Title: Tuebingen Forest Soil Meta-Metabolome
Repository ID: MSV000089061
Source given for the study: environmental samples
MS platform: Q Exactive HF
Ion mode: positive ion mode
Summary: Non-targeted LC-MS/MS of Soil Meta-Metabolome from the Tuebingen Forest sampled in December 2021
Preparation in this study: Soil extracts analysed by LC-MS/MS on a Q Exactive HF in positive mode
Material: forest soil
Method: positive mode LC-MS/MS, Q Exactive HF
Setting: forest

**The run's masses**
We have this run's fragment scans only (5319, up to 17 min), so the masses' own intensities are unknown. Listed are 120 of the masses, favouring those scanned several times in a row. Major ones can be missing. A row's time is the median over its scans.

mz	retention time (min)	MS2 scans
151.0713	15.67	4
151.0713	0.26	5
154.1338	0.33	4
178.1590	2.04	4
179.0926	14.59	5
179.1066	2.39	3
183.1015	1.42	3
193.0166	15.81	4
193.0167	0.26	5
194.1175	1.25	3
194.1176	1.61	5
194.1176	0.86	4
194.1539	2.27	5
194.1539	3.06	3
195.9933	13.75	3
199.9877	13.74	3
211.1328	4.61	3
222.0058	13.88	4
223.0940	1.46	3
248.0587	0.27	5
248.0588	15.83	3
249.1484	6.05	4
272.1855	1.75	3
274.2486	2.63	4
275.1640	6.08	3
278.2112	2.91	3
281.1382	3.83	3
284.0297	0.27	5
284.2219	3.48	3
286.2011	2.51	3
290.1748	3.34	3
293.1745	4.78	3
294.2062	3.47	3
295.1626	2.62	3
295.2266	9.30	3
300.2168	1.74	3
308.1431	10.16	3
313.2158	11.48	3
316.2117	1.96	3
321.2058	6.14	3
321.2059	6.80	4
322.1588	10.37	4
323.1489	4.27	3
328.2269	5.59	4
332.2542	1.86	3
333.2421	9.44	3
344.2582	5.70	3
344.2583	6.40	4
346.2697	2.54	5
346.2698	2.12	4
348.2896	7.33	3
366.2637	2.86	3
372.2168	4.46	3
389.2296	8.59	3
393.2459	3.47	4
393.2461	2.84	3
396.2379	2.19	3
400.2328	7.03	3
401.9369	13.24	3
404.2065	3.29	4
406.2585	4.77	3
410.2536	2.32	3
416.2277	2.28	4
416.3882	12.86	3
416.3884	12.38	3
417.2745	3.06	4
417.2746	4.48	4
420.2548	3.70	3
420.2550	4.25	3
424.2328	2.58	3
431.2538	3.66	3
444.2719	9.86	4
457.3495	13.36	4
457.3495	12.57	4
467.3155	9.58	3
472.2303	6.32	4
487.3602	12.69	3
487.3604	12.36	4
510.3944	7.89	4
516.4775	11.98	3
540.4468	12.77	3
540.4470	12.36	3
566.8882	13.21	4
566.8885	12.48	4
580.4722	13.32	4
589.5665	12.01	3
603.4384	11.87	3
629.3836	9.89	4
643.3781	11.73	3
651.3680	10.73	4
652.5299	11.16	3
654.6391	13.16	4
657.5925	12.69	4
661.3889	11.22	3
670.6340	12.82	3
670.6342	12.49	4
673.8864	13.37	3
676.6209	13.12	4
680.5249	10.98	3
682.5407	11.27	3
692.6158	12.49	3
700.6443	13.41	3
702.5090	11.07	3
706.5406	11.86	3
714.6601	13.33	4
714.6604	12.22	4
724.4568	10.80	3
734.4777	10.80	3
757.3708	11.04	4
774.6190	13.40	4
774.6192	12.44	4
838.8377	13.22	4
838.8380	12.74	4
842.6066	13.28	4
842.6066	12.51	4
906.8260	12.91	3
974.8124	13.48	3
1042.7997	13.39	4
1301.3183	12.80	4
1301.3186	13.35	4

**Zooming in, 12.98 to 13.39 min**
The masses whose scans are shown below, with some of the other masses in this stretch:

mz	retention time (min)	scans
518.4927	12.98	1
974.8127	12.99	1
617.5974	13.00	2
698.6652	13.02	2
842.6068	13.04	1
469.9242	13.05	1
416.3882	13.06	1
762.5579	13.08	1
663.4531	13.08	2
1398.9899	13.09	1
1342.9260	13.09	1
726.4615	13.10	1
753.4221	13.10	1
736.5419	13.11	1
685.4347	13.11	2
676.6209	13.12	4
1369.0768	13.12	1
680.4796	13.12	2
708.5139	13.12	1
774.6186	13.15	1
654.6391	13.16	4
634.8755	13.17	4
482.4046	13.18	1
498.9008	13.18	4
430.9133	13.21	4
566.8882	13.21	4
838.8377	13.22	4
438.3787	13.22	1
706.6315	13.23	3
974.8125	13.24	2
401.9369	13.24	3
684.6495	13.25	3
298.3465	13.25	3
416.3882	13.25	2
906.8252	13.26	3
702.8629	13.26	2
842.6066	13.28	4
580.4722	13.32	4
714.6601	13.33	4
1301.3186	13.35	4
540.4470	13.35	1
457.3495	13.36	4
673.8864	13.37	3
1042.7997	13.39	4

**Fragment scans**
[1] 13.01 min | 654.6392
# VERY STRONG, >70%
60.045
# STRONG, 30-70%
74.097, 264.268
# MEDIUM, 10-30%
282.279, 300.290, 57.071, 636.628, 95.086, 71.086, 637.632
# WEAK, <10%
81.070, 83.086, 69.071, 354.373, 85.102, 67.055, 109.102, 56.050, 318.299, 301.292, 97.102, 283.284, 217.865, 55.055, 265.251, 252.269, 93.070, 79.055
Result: Tentatively the lipid Cer 41:0;O3 (C41H83NO4, [M+H]+).
Peak formulas, by exact mass: 55.055 = C4H7+ | 56.050 = C3H6N+ | 57.071 = C4H9+ | 60.045 = C2H6NO+ | 67.055 = C5H7+ | 69.071 = C5H9+ | 71.086 = C5H11+ | 74.097 = C4H12N+ | 81.070 = C6H9+ | 83.086 = C6H11+ | 85.102 = C6H13+ | 95.086 = C7H11+ | 97.102 = C7H13+ | 109.102 = C8H13+ | 252.269 = C17H34N+ | 264.268 = C18H34N+ | 282.279 = C18H36NO+ | 300.290 = C18H38NO2+ | 354.373 = C23H48NO+

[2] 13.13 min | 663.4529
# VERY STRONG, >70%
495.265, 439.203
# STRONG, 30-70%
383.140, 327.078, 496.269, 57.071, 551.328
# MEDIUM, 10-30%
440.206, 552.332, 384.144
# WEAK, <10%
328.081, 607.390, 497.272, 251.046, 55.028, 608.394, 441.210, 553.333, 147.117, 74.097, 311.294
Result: Likely Tris(2,4-di-tert-butylphenyl)phosphate, CC(C)(C)c1ccc(OP(=O)(Oc2ccc(C(C)(C)C)cc2C(C)(C)C)Oc2ccc(C(C)(C)C)cc2C(C)(C)C)c(C(C)(C)C)c1 or a close isomer (C42H63O4P, [M+H]+).
Possible structures for C42H63O4P [M+H]+ (probability): Tris(2,4-di-tert-butylphenyl)phosphate, CC(C)(C)c1ccc(OP(=O)(Oc2ccc(C(C)(C)C)cc2C(C)(C)C)Oc2ccc(C(C)(C)C)cc2C(C)(C)C)c(C(C)(C)C)c1 0.45 | other 0.55
Peak formulas, by exact mass: 57.071 = C4H9+ | 251.046 = C12H12O4P+ | 327.078 = C18H16O4P+ | 495.265 = C30H40O4P+ | 551.328 = C34H48O4P+ | 607.390 = C38H56O4P+ loss of C4H8

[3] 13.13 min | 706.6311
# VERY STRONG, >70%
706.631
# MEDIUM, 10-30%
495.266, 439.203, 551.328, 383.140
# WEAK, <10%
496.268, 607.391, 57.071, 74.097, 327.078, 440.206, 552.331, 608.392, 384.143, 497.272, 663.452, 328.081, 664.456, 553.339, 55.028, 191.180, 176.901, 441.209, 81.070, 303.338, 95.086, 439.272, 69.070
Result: Composition C42H85NNaO5+; not identified further. Another ion of the same compound would help confirm this.

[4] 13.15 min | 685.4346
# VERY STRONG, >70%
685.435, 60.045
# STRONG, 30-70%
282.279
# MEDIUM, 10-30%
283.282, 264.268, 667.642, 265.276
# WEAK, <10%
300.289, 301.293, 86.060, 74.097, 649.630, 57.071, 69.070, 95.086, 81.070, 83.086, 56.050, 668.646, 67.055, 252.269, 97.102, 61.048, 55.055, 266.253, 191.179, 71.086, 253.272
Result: Appears at about the same time as scan 2, and the two masses fit one molecule, C42H63O4P, as [M+H]+ there and [M+Na]+ here. The ion is then C42H63NaO4P+.

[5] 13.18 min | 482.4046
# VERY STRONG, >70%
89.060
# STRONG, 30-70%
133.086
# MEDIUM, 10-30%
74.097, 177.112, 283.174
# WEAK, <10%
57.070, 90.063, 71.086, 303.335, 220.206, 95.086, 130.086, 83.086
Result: Composition C25H56NO7+; not identified further.
Peak formulas, by exact mass: 57.070 = C4H9+ | 71.086 = C5H11+

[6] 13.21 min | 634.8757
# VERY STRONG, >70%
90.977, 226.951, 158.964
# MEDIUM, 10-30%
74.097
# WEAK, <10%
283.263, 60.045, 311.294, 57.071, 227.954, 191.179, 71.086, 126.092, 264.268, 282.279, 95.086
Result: Reads as salt cluster ion. A better scan would help confirm this.

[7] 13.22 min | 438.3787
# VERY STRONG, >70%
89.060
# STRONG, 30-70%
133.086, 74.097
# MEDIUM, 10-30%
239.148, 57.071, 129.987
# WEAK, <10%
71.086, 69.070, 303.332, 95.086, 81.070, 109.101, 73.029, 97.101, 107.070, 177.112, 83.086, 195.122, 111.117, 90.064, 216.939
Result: Composition C23H52NO6+; not identified further.
Peak formulas, by exact mass: 57.071 = C4H9+ | 69.070 = C5H9+ | 71.086 = C5H11+ | 73.029 = C3H5O2+ | 81.070 = C6H9+ | 83.086 = C6H11+ | 95.086 = C7H11+ | 97.101 = C7H13+ | 107.070 = C4H11O3+ | 109.101 = C8H13+ | 195.122 = C8H19O5+ | 239.148 = C10H23O6+

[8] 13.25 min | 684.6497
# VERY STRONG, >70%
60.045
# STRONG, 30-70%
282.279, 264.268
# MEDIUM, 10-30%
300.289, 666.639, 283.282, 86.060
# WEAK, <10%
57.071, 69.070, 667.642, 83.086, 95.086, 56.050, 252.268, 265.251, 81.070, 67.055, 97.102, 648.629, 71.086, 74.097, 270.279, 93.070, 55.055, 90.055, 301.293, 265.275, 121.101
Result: Likely formula C42H85NO5 ([M+H]+, ion C42H86NO5+).
Peak formulas, by exact mass: 55.055 = C4H7+ | 56.050 = C3H6N+ | 57.071 = C4H9+ | 60.045 = C2H6NO+ | 67.055 = C5H7+ | 69.070 = C5H9+ | 71.086 = C5H11+ | 74.097 = C4H12N+ | 81.070 = C6H9+ | 83.086 = C6H11+ | 86.060 = C4H8NO+ | 90.055 = C3H8NO2+ | 93.070 = C7H9+ | 95.086 = C7H11+ | 97.102 = C7H13+ | 252.268 = C17H34N+ | 264.268 = C18H34N+ | 270.279 = C17H36NO+ | 282.279 = C18H36NO+ | 300.289 = C18H38NO2+ | 648.629 = C42H82NO3+ loss of 2 H2O | 666.639 = C42H84NO4+ loss of H2O

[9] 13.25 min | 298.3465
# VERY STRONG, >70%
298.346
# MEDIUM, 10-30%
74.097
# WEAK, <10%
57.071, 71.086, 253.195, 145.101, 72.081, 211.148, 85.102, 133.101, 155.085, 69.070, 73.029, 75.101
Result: Composition C20H44N+; not identified further. Class: Organonitrogen compounds.
Peak formulas, by exact mass: 57.071 = C4H9+ | 71.086 = C5H11+ | 72.081 = C4H10N+ | 74.097 = C4H12N+ | 85.102 = C6H13+ | 298.346 = precursor

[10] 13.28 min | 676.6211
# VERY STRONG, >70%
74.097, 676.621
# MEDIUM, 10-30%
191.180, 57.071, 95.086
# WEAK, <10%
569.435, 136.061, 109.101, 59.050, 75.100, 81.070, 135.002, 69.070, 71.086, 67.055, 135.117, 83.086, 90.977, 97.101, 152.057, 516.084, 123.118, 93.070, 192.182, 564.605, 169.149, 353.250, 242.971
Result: This mass peaks at the same time as that of scan 1, and together they fit one molecule, C41H83NO4, as [M+H]+ there and [M+Na]+ here. Tentatively the lipid Cer 41:0;O3 (C41H83NO4, [M+Na]+). Another ion of the same compound would help confirm this.
Peak formulas, by exact mass: 57.071 = C4H9+ | 59.050 = C3H7O+ | 69.070 = C5H9+ | 71.086 = C5H11+ | 74.097 = C4H12N+ | 81.070 = C6H9+ | 95.086 = C7H11+ | 109.101 = C8H13+ | 136.061 = C4H10NO4+ | 191.180 = C14H23+ | 676.621 = precursor

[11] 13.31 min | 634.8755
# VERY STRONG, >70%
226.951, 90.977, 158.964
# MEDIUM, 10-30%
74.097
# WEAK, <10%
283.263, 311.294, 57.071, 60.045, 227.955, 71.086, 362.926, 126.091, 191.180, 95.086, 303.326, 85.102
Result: Reads as salt cluster ion.

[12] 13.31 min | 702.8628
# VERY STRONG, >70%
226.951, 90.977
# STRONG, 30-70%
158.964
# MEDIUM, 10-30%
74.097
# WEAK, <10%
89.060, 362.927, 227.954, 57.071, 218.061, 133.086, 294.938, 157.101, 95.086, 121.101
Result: By mass alone: 89.060 C4H9O2+, 74.097 C4H12N+. No formula scored well. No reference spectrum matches.

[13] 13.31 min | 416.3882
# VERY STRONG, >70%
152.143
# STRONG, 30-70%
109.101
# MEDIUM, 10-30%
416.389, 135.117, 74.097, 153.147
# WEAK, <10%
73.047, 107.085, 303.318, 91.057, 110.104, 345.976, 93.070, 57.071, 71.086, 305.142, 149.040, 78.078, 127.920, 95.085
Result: Tentative composition C28H50NO+.
Peak formulas, by exact mass: 74.097 = C4H12N+ | 107.085 = C8H11+ | 109.101 = C8H13+ | 152.143 = C10H18N+ | 416.389 = precursor

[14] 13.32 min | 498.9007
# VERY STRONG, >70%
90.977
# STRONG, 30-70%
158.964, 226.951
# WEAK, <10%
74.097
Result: Reads as salt cluster ion.

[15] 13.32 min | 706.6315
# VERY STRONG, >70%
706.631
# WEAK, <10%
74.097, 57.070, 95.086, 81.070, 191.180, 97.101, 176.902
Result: Probably Cer 42:0;O4, C42H85NO5, as [M+Na]+. Another ion of the same compound would help confirm this.
Peak formulas, by exact mass: 57.070 = C4H9+ | 74.097 = C4H12N+ | 81.070 = C6H9+ | 95.086 = C7H11+ | 97.101 = C7H13+ | 191.180 = C14H23+ | 706.631 = precursor

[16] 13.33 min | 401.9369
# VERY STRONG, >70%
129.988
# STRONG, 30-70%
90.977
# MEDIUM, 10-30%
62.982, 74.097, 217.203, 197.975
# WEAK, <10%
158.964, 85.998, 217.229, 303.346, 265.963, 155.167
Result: Reads as inorganic or metal-containing ion.

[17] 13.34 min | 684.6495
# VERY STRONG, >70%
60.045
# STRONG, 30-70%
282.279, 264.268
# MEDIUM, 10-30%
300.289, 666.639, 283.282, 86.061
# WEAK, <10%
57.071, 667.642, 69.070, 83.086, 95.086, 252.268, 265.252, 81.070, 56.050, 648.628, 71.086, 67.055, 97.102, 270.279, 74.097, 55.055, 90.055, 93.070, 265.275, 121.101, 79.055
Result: Likely formula C42H85NO5 ([M+H]+, ion C42H86NO5+).
Peak formulas, by exact mass: 55.055 = C4H7+ | 56.050 = C3H6N+ | 57.071 = C4H9+ | 60.045 = C2H6NO+ | 67.055 = C5H7+ | 69.070 = C5H9+ | 71.086 = C5H11+ | 74.097 = C4H12N+ | 79.055 = C6H7+ | 81.070 = C6H9+ | 83.086 = C6H11+ | 86.061 = C4H8NO+ | 90.055 = C3H8NO2+ | 93.070 = C7H9+ | 95.086 = C7H11+ | 97.102 = C7H13+ | 252.268 = C17H34N+ | 264.268 = C18H34N+ | 270.279 = C17H36NO+ | 282.279 = C18H36NO+ | 300.289 = C18H38NO2+ | 648.628 = C42H82NO3+ loss of 2 H2O | 666.639 = C42H84NO4+ loss of H2O

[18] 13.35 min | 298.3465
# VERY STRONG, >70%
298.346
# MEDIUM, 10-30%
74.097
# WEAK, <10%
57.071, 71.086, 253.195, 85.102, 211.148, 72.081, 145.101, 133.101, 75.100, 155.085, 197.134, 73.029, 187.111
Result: Composition C20H44N+; not identified further.
Peak formulas, by exact mass: 57.071 = C4H9+ | 71.086 = C5H11+ | 72.081 = C4H10N+ | 74.097 = C4H12N+ | 85.102 = C6H13+ | 298.346 = precursor

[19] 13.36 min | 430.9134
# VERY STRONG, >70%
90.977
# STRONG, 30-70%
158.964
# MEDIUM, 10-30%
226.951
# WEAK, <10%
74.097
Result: Reads as salt cluster ion.

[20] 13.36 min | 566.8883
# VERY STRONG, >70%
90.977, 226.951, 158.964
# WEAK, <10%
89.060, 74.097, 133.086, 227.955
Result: Reads as salt cluster ion.

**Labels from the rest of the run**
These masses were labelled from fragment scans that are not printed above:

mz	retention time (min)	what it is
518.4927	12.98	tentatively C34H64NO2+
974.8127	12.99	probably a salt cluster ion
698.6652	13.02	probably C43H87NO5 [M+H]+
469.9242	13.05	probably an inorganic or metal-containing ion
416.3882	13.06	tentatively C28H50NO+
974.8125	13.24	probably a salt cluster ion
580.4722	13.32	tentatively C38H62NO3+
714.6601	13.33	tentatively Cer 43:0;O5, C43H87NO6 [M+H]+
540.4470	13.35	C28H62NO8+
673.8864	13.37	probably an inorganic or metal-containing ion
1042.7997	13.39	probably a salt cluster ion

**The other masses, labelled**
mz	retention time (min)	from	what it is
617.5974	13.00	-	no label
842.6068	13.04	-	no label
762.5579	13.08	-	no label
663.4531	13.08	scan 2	likely Tris(2,4-di-tert-butylphenyl)phosphate or an isomer, C42H63O4P [M+H]+, usually a lab contaminant
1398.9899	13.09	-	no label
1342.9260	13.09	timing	probably [2M+NH4]+ of the molecule that gives 663.4531 (likely Tris(2,4-di-tert-butylphenyl)phosphate or an isomer), usually a lab contaminant
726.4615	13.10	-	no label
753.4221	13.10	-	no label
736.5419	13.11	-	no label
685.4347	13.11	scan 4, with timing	probably [M+Na]+ of the molecule that gives 663.4531 (likely Tris(2,4-di-tert-butylphenyl)phosphate or an isomer), usually a lab contaminant
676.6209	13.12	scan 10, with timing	probably [M+Na]+ of the molecule that gives 654.6391 (tentatively Cer 41:0;O3)
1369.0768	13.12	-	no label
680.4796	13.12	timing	probably [M+NH4]+ of the molecule that gives 663.4531 (likely Tris(2,4-di-tert-butylphenyl)phosphate or an isomer), usually a lab contaminant
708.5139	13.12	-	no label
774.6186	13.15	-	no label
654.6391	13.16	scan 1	tentatively Cer 41:0;O3, C41H83NO4 [M+H]+
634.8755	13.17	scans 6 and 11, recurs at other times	probably a salt cluster ion (perhaps background, or a peak's tail)
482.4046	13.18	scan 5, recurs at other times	C25H56NO7+ (perhaps background, or a peak's tail)
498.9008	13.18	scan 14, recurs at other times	probably a salt cluster ion (perhaps background, or a peak's tail)
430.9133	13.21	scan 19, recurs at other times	probably a salt cluster ion (perhaps background, or a peak's tail)
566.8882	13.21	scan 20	probably a salt cluster ion
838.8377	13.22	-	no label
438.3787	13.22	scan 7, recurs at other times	C23H52NO6+ (perhaps background, or a peak's tail)
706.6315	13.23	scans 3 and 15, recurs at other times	likely Cer 42:0;O4, C42H85NO5 [M+Na]+ (perhaps background, or a peak's tail)
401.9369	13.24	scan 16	probably an inorganic or metal-containing ion
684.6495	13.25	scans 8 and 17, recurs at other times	probably C42H85NO5 [M+H]+ (perhaps background, or a peak's tail)
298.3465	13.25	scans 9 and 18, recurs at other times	C20H44N+ (perhaps background, or a peak's tail)
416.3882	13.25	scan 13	tentatively C28H50NO+
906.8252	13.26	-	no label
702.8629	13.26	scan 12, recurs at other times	no label (perhaps background, or a peak's tail)
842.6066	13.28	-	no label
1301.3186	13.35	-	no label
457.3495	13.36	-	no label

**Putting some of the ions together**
- At 13.08 min, 4 masses probably come from one molecule, likely Tris(2,4-di-tert-butylphenyl)phosphate or an isomer (C42H63O4P), usually a lab contaminant: 663.4531 [M+H]+, 685.4347 [M+Na]+, 680.4796 [M+NH4]+ and 1342.9260 [2M+NH4]+.
- At 13.16 min, 2 masses probably come from one molecule, tentatively Cer 41:0;O3 (C41H83NO4): 654.6391 [M+H]+ and 676.6209 [M+Na]+.